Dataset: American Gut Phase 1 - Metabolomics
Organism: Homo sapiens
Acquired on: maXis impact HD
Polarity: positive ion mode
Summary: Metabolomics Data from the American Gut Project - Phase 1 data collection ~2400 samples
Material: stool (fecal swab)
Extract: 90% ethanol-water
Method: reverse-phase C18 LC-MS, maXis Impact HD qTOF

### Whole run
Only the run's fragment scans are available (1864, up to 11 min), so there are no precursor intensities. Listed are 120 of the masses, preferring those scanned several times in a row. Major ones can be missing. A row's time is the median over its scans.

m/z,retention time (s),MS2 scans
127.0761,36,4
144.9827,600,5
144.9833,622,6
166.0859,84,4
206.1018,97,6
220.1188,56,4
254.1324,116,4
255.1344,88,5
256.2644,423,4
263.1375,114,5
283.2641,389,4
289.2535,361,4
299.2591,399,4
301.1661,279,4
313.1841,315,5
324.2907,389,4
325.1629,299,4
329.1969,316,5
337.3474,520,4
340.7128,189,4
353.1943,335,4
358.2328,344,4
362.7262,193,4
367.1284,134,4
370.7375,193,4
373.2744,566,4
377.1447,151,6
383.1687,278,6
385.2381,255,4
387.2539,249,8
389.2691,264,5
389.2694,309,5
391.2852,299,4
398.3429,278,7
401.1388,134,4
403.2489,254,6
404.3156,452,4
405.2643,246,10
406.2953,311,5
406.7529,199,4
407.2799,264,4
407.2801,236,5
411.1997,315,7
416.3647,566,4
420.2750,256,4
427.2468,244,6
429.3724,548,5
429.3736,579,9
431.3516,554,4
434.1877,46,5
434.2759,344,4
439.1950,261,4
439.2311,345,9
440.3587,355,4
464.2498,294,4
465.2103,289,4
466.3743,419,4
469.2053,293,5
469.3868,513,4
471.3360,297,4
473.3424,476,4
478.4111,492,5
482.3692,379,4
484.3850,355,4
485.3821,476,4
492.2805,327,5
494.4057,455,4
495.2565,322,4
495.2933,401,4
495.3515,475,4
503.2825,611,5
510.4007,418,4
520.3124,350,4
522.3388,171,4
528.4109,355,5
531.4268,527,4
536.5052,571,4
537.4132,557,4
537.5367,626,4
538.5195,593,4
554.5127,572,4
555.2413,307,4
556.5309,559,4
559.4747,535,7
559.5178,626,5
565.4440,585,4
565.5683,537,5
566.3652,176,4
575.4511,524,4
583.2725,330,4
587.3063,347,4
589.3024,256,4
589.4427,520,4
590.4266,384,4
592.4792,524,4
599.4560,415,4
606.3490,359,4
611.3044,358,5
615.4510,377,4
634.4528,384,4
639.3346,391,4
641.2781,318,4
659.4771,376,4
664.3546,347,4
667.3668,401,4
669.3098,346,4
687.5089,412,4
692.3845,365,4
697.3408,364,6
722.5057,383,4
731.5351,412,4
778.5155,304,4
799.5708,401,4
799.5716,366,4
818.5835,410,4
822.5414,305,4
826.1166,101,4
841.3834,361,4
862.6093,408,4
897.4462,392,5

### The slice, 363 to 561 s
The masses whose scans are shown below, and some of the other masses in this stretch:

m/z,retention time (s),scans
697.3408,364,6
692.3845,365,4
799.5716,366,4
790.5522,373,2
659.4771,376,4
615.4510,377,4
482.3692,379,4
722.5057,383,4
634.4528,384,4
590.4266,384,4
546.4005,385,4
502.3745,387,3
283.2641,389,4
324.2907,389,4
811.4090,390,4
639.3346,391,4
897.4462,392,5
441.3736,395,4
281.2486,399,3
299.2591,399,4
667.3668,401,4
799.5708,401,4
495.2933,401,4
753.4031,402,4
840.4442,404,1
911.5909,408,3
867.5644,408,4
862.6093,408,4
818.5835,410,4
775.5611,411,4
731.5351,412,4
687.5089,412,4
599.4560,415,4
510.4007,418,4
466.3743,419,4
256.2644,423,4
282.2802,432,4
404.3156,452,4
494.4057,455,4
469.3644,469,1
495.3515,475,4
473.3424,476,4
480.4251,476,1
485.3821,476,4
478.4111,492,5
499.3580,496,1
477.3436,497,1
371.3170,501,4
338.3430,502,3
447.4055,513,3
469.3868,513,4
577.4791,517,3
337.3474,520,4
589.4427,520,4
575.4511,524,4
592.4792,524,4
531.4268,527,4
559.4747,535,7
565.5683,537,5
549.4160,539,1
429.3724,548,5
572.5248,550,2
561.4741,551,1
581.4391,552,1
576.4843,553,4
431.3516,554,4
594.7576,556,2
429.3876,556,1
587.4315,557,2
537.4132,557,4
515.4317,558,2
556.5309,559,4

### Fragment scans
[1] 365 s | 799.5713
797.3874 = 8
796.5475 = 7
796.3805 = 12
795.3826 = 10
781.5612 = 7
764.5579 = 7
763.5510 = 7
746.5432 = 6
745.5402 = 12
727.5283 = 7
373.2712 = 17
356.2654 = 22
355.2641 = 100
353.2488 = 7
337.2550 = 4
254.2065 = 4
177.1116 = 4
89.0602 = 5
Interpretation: Tentatively CC(CCC(=O)OC1CCC2(C)C(C1)CC(O)C1C2CC(O)C2(C)C(C(C)CCC(=O)O)CCC12)C1CCC2C3C(O)CC4CC(O)CCC4(C)C3CC(O)C12C or a related isomer (C48H78O9, [M+H]+). (p = 0.50).
Peak assignments: 781.5612 C48H77O8+ loss of H2O | 763.5510 C48H75O7+ loss of 2 H2O | 745.5402 C48H73O6+ loss of 3 H2O | 727.5283 C48H71O5+ | 355.2641 C24H35O2+ | 353.2488 C24H33O2+ | 337.2550 C24H33O+
Ranked candidates for C48H78O9 [M+H]+: CC(CCC(=O)OC1CCC2(C)C(C1)CC(O)C1C2CC(O)C2(C)C(C(C)CCC(=O)O)CCC12)C1CCC2C3C(O)CC4CC(O)CCC4(C)C3CC(O)C12C 20% | CC(CCC(=O)OC(=O)CCC(C)C1CCC2C3C(O)CC4CC(O)CCC4(C)C3CC(O)C12C)C1CCC2C3C(O)CC4CC(O)CCC4(C)C3CC(O)C12C 20% | none of these 60%

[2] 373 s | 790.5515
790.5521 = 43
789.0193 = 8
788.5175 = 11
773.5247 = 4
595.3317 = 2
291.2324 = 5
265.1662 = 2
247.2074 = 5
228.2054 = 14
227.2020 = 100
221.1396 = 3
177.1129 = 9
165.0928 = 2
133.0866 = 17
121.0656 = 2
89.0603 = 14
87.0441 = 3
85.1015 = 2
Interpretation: [M+NH4]+ of C38H76O15; probably CCCCCCCCCCCC(=O)OCCOCCOCCOCCOCCOCCOCCOCCOCCOCCOCCOCCOCCO or a near isomer. (p = 0.72). Class: Fatty Acyls.
Peak assignments: 790.5521 precursor | 291.2324 C19H31O2+ | 247.2074 C17H27O+ | 227.2020 C14H27O2+ | 177.1129 C8H17O4+ | 89.0603 C4H9O2+

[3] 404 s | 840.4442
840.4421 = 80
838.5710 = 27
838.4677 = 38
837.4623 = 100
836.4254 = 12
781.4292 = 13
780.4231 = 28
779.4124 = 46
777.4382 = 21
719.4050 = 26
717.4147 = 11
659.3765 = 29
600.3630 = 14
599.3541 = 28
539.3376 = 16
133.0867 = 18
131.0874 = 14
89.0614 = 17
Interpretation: Best ion formula, uncertain: C41H68NaO16+. What was isolated is the M+1 isotope of that ion.

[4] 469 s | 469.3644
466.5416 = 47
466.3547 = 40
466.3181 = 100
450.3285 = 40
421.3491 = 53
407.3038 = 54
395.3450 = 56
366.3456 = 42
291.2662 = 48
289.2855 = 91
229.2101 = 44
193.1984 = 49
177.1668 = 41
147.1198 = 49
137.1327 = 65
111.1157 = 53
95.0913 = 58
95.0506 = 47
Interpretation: Small ions: 137.1327 C10H17+, 95.0506 C6H7O+.

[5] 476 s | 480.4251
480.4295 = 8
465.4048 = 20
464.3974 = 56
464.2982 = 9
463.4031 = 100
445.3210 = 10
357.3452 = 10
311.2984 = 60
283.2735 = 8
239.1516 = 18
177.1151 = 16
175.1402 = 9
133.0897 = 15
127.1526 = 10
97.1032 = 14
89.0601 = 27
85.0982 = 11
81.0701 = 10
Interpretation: Small ions: 89.0601 C4H9O2+, 81.0701 C6H9+. Often a marker: 89.0601 (polyethylene glycol unit); isomers are possible.

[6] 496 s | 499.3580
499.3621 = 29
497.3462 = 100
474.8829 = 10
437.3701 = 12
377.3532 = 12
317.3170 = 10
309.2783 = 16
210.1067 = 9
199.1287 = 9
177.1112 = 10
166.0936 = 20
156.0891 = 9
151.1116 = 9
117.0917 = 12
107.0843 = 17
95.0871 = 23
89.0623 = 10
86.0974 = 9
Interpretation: Small ions: 95.0871 C7H11+, 86.0974 C5H12N+.

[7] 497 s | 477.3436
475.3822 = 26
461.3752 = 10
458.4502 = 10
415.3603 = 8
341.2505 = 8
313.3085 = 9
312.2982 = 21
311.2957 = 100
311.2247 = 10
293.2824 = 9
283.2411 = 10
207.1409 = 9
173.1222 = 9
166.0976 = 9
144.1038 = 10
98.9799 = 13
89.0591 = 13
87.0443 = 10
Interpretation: Small ions: 144.1038 C7H14NO2+, 89.0591 C4H9O2+, 87.0443 C4H7O2+.

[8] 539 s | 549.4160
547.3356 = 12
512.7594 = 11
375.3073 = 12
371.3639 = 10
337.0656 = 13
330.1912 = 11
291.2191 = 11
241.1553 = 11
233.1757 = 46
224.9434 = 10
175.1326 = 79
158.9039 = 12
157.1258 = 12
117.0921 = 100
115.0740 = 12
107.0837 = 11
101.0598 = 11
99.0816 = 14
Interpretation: Best ion formula, uncertain: C33H57O6+. (p = 0.59).
Peak assignments: 291.2191 C15H31O5+ | 233.1757 C12H25O4+ | 175.1326 C9H19O3+ | 117.0921 C6H13O2+ | 101.0598 C5H9O2+ | 99.0816 C6H11O+

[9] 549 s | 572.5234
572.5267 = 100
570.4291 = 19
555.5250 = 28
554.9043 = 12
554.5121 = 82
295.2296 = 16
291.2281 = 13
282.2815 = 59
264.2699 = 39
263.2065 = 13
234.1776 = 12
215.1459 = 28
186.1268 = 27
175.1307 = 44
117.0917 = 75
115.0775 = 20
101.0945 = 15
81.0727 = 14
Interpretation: Best ion formula, uncertain: C34H70NO5+.

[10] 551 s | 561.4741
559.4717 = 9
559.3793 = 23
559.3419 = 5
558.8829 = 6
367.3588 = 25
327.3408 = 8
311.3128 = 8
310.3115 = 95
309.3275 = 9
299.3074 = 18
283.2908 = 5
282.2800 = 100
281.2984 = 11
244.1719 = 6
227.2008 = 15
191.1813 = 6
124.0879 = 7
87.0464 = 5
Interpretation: Tentative formulas, best first: C33H61N4O3+ 0.19.

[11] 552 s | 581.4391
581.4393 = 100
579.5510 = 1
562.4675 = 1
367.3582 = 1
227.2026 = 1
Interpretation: Best ion formula, uncertain: C32H62NaO7+. Another ion of the same compound would help confirm this. (p = 0.82).
Peak assignments: 581.4393 precursor | 367.3582 C24H47O2+ | 227.2026 C14H27O2+

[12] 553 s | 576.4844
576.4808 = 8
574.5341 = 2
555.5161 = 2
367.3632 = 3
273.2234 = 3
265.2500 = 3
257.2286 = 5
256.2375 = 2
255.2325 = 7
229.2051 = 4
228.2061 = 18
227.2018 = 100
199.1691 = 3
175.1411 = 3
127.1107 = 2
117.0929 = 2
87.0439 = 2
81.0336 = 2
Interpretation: Tentatively CCCCCCCCCCCC(=O)OCCOCCOCCOCCOC(=O)CCCCCCCCCCC or a related isomer (C32H62O7, [M+NH4]+). (p = 0.62). Class: Glycerolipids.
Peak assignments: 576.4808 precursor | 257.2286 C19H29+ | 255.2325 C16H31O2+ | 227.2018 C14H27O2+

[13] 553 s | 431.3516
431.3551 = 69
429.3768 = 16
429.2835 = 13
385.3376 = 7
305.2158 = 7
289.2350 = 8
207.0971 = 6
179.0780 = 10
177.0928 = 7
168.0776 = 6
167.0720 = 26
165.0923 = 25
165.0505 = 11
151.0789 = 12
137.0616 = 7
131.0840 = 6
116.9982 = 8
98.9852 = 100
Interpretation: Best ion formula, uncertain: C28H47O3+. This scan alone may not settle the call. Some main peaks are unassigned, so the spectrum may be mixed.

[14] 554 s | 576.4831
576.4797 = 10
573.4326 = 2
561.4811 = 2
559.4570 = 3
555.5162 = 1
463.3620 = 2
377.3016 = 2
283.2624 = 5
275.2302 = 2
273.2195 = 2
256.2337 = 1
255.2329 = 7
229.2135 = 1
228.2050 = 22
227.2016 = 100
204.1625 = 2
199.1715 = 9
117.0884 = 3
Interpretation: Tentatively CCCCCCCCCCCC(=O)OCCOCCOCCOCCOC(=O)CCCCCCCCCCC or a related isomer (C32H62O7, [M+NH4]+). (p = 0.64). Class: Glycerolipids.
Peak assignments: 576.4797 precursor | 283.2624 C18H35O2+ | 255.2329 C16H31O2+ | 227.2016 C14H27O2+ | 199.1715 C12H23O2+

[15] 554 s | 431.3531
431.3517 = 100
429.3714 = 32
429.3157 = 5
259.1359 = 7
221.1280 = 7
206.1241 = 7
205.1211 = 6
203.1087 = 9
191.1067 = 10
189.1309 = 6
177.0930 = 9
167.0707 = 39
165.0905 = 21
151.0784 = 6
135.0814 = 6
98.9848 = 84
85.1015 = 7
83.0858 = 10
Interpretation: Best ion formula, uncertain: C28H47O3+. This scan alone may not settle the call.

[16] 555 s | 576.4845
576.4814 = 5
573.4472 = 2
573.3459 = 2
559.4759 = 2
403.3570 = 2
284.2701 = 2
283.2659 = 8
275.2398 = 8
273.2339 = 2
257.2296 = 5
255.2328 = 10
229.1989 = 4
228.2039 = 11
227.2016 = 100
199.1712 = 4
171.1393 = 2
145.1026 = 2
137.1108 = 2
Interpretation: Tentatively CCCCCCCCCCCC(=O)OCCOCCOCCOCCOC(=O)CCCCCCCCCCC or a related isomer (C32H62O7, [M+NH4]+). (p = 0.62). Class: Glycerolipids.
Peak assignments: 576.4814 precursor | 283.2659 C18H35O2+ | 275.2398 C19H31O+ | 255.2328 C16H31O2+ | 227.2016 C14H27O2+ | 199.1712 C12H23O2+

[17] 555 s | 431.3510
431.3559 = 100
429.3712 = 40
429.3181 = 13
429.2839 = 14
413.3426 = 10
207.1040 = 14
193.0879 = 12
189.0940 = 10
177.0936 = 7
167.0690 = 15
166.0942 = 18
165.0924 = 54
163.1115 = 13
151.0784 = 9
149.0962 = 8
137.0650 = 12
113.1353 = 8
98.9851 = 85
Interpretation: Best ion formula, uncertain: C28H47O3+. This scan alone may not settle the call.

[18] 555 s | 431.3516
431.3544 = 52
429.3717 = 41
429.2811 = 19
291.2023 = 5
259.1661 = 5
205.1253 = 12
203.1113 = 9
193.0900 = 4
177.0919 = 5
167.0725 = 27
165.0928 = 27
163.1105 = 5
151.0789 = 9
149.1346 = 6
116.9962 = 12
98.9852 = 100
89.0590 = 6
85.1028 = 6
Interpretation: Best ion formula, uncertain: C28H47O3+. This scan alone may not settle the call. Some main peaks are unassigned, so the spectrum may be mixed.

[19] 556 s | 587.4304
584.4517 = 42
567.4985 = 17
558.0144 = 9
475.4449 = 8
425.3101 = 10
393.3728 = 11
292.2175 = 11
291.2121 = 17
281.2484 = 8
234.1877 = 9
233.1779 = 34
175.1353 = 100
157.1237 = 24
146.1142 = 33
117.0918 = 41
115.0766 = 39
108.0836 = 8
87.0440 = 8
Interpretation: Small ions: 157.1237 C9H17O2+, 115.0766 C6H11O2+, 87.0440 C4H7O2+.

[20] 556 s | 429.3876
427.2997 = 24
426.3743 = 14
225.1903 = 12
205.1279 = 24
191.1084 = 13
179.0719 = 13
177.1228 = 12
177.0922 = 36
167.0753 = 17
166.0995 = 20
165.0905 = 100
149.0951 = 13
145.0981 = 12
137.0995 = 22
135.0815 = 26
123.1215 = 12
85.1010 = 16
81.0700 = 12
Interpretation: Small ions: 85.1010 C6H13+, 81.0700 C6H9+.

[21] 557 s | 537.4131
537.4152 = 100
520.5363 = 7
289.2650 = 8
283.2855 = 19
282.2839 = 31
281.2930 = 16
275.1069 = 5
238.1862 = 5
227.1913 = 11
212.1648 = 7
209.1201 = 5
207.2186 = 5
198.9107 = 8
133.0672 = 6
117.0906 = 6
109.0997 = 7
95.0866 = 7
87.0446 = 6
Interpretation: Best ion formula, uncertain: C30H58NaO6+. Another ion of the same compound would help confirm this.

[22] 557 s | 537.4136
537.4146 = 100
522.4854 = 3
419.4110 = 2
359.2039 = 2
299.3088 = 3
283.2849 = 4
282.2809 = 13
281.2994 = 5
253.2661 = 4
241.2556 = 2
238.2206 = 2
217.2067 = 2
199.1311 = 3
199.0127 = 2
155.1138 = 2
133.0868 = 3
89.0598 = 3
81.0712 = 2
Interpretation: Best ion formula, uncertain: C30H58NaO6+. Another ion of the same compound would help confirm this.

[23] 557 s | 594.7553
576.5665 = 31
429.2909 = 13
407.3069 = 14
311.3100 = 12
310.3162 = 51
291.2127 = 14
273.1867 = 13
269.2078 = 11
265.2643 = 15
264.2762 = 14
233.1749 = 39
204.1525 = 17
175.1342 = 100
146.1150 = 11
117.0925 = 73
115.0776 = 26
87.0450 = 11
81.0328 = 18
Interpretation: Small ions: 117.0925 C6H13O2+, 87.0450 C4H7O2+.

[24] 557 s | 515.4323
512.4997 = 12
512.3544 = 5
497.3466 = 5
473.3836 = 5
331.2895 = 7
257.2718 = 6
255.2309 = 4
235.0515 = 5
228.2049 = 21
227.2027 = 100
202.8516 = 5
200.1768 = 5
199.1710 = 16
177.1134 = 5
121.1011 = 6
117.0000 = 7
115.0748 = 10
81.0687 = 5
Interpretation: Best ion formula, uncertain: C30H59O6+. (p = 0.81).
Peak assignments: 473.3836 C27H53O6+ loss of C3H6 | 227.2027 C14H27O2+ | 199.1710 C12H23O2+ | 121.1011 C9H13+ | 115.0748 C6H11O2+
Ranked candidates for C30H58O6 [M+H]+: 2-[2-(2-dodecanoyloxyethoxy)ethoxy]ethyl dodecanoate, CCCCCCCCCCCC(=O)OCCOCCOCCOC(=O)CCCCCCCCCCC 14% | octyl 6-[2-(6-octoxy-6-oxohexoxy)ethoxy]hexanoate, CCCCCCCCOC(=O)CCCCCOCCOCCCCCC(=O)OCCCCCCCC 3% | CCCCCC(CC)C(CC)C(=O)OCCOCCOCCOC(=O)C(CC)C(CC)CCCCC 3% | none of these 80%

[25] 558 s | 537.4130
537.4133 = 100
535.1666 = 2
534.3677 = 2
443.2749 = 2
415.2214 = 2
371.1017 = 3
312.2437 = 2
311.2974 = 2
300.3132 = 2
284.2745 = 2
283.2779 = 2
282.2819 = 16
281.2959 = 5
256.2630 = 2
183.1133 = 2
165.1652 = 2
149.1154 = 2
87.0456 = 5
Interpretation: Best ion formula, uncertain: C30H58NaO6+. Another ion of the same compound would help confirm this.

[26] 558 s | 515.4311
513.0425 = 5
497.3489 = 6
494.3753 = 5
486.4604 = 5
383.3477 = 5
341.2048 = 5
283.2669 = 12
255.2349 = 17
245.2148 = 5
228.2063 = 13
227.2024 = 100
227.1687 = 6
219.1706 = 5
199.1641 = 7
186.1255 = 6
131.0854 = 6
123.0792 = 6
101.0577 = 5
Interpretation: Best ion formula, uncertain: C30H59O6+. (p = 0.83).
Peak assignments: 255.2349 C16H31O2+ | 227.2024 C14H27O2+ | 131.0854 C10H11+
Ranked candidates for C30H58O6 [M+H]+: 2-[2-(2-dodecanoyloxyethoxy)ethoxy]ethyl dodecanoate, CCCCCCCCCCCC(=O)OCCOCCOCCOC(=O)CCCCCCCCCCC 19% | none of these 81%

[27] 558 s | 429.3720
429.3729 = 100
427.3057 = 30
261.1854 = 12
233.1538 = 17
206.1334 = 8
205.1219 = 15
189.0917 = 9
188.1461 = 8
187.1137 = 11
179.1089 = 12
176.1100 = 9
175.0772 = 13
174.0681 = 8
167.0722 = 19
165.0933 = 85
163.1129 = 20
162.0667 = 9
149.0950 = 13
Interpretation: The ion is C29H49O2+.

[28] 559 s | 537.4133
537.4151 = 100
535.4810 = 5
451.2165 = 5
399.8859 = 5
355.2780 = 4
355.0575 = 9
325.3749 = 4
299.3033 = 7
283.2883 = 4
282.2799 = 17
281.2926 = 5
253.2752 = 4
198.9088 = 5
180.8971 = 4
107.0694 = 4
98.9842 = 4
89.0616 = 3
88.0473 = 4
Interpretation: Best ion formula, uncertain: C30H58NaO6+. Another ion of the same compound would help confirm this.

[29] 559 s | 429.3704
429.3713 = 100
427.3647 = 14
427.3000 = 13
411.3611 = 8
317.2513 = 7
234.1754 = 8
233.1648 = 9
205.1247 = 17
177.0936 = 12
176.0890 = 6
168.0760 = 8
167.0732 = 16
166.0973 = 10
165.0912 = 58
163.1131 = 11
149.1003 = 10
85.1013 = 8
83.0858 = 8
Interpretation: The ion is C29H49O2+. This scan alone may not settle the call. (p = 0.95).
Peak assignments: 429.3713 precursor | 411.3611 C29H47O+ loss of H2O | 317.2513 C21H33O2+ | 205.1247 C13H17O2+ | 165.0912 C10H13O2+ | 163.1131 C11H15O+ | 85.1013 C6H13+ | 83.0858 C6H11+

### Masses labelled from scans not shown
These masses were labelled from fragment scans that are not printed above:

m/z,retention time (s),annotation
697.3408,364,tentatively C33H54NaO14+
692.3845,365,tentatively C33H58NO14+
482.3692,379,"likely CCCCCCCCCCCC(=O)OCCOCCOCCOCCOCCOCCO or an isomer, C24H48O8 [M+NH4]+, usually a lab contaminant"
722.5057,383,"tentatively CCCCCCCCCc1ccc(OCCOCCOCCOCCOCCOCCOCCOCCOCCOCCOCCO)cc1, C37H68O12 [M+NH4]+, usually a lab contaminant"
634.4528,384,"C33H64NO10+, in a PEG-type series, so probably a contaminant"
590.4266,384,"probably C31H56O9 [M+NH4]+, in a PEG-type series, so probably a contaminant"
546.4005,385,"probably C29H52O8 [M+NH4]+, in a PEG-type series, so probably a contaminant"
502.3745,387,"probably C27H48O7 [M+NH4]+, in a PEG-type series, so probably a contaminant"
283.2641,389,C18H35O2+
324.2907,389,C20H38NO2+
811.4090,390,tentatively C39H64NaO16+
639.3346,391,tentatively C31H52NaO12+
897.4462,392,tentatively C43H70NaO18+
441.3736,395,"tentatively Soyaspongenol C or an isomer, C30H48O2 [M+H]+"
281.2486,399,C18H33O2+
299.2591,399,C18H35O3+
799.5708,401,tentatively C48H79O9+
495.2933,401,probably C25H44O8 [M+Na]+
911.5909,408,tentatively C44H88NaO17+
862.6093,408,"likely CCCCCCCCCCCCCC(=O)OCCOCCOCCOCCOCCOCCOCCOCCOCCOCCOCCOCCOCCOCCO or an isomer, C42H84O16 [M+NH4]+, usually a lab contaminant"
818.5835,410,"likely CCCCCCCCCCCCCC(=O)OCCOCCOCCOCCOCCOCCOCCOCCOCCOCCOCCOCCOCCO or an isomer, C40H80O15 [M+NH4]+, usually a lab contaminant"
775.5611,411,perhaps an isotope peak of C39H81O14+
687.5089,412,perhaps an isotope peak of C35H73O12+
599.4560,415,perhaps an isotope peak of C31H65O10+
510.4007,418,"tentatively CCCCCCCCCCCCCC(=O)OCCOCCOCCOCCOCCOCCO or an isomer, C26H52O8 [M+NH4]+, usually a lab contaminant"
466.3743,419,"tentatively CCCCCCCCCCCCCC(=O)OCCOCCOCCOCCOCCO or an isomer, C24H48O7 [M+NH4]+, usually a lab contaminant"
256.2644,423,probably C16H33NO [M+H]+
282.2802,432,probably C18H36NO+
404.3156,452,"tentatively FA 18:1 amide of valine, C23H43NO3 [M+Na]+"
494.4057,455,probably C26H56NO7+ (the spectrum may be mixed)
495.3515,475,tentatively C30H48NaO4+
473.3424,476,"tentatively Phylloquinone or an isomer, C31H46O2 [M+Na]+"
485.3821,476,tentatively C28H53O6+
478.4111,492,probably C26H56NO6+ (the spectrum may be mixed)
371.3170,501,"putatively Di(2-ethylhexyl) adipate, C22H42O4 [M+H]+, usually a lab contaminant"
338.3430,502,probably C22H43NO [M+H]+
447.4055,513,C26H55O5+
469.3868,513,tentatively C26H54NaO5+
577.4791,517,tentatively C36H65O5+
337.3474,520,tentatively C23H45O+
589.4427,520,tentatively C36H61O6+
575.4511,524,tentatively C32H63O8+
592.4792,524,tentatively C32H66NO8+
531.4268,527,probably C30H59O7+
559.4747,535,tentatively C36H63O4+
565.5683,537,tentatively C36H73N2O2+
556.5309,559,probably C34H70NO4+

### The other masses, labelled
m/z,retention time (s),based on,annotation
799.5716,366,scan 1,"tentatively CC(CCC(=O)OC1CCC2(C)C(C1)CC(O)C1C2CC(O)C2(C)C(C(C)CCC(=O)O)CCC12)C1CCC2C3C(O)CC4CC(O)CCC4(C)C3CC(O)C12C or an isomer, C48H78O9 [M+H]+"
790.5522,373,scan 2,"likely CCCCCCCCCCCC(=O)OCCOCCOCCOCCOCCOCCOCCOCCOCCOCCOCCOCCOCCO or an isomer, C38H76O15 [M+NH4]+, usually a lab contaminant"
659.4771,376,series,"likely a PEG-type polymer or detergent, in a series with steps of C2H4O"
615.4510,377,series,"likely a PEG-type polymer or detergent, in a series with steps of C2H4O"
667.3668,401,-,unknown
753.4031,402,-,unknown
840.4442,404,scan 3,perhaps an isotope peak of C41H68NaO16+
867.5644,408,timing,"probably [M+Na]+ of the molecule that gives 862.6093 (C42H84O16), usually a lab contaminant"
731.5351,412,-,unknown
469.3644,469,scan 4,unknown
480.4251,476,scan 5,unknown
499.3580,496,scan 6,unknown
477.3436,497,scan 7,unknown
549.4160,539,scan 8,tentatively C33H57O6+
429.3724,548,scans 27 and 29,probably C29H49O2+
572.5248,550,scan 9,tentatively C34H70NO5+
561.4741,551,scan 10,unknown
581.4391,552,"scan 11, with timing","probably [M+Na]+ of the molecule that gives 576.4843 (C32H62O7), usually a lab contaminant"
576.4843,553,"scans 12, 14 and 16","tentatively CCCCCCCCCCCC(=O)OCCOCCOCCOCCOC(=O)CCCCCCCCCCC or an isomer, C32H62O7 [M+NH4]+, usually a lab contaminant"
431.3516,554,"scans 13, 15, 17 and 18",tentatively C28H47O3+ (the spectrum may be mixed)
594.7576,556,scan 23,unknown
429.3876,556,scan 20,unknown
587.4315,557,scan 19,unknown
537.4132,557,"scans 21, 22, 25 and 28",tentatively C30H58NaO6+
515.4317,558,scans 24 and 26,tentatively C30H59O6+

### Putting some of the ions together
- At 408 s, 2 masses probably come from one molecule, likely CCCCCCCCCCCCCC(=O)OCCOCCOCCOCCOCCOCCOCCOCCOCCOCCOCCOCCOCCOCCO or an isomer (C42H84O16), usually a lab contaminant: 862.6093 [M+NH4]+ and 867.5644 [M+Na]+.
- At 553 s, 2 masses probably come from one molecule, tentatively CCCCCCCCCCCC(=O)OCCOCCOCCOCCOC(=O)CCCCCCCCCCC or an isomer (C32H62O7), usually a lab contaminant: 576.4843 [M+NH4]+ and 581.4391 [M+Na]+.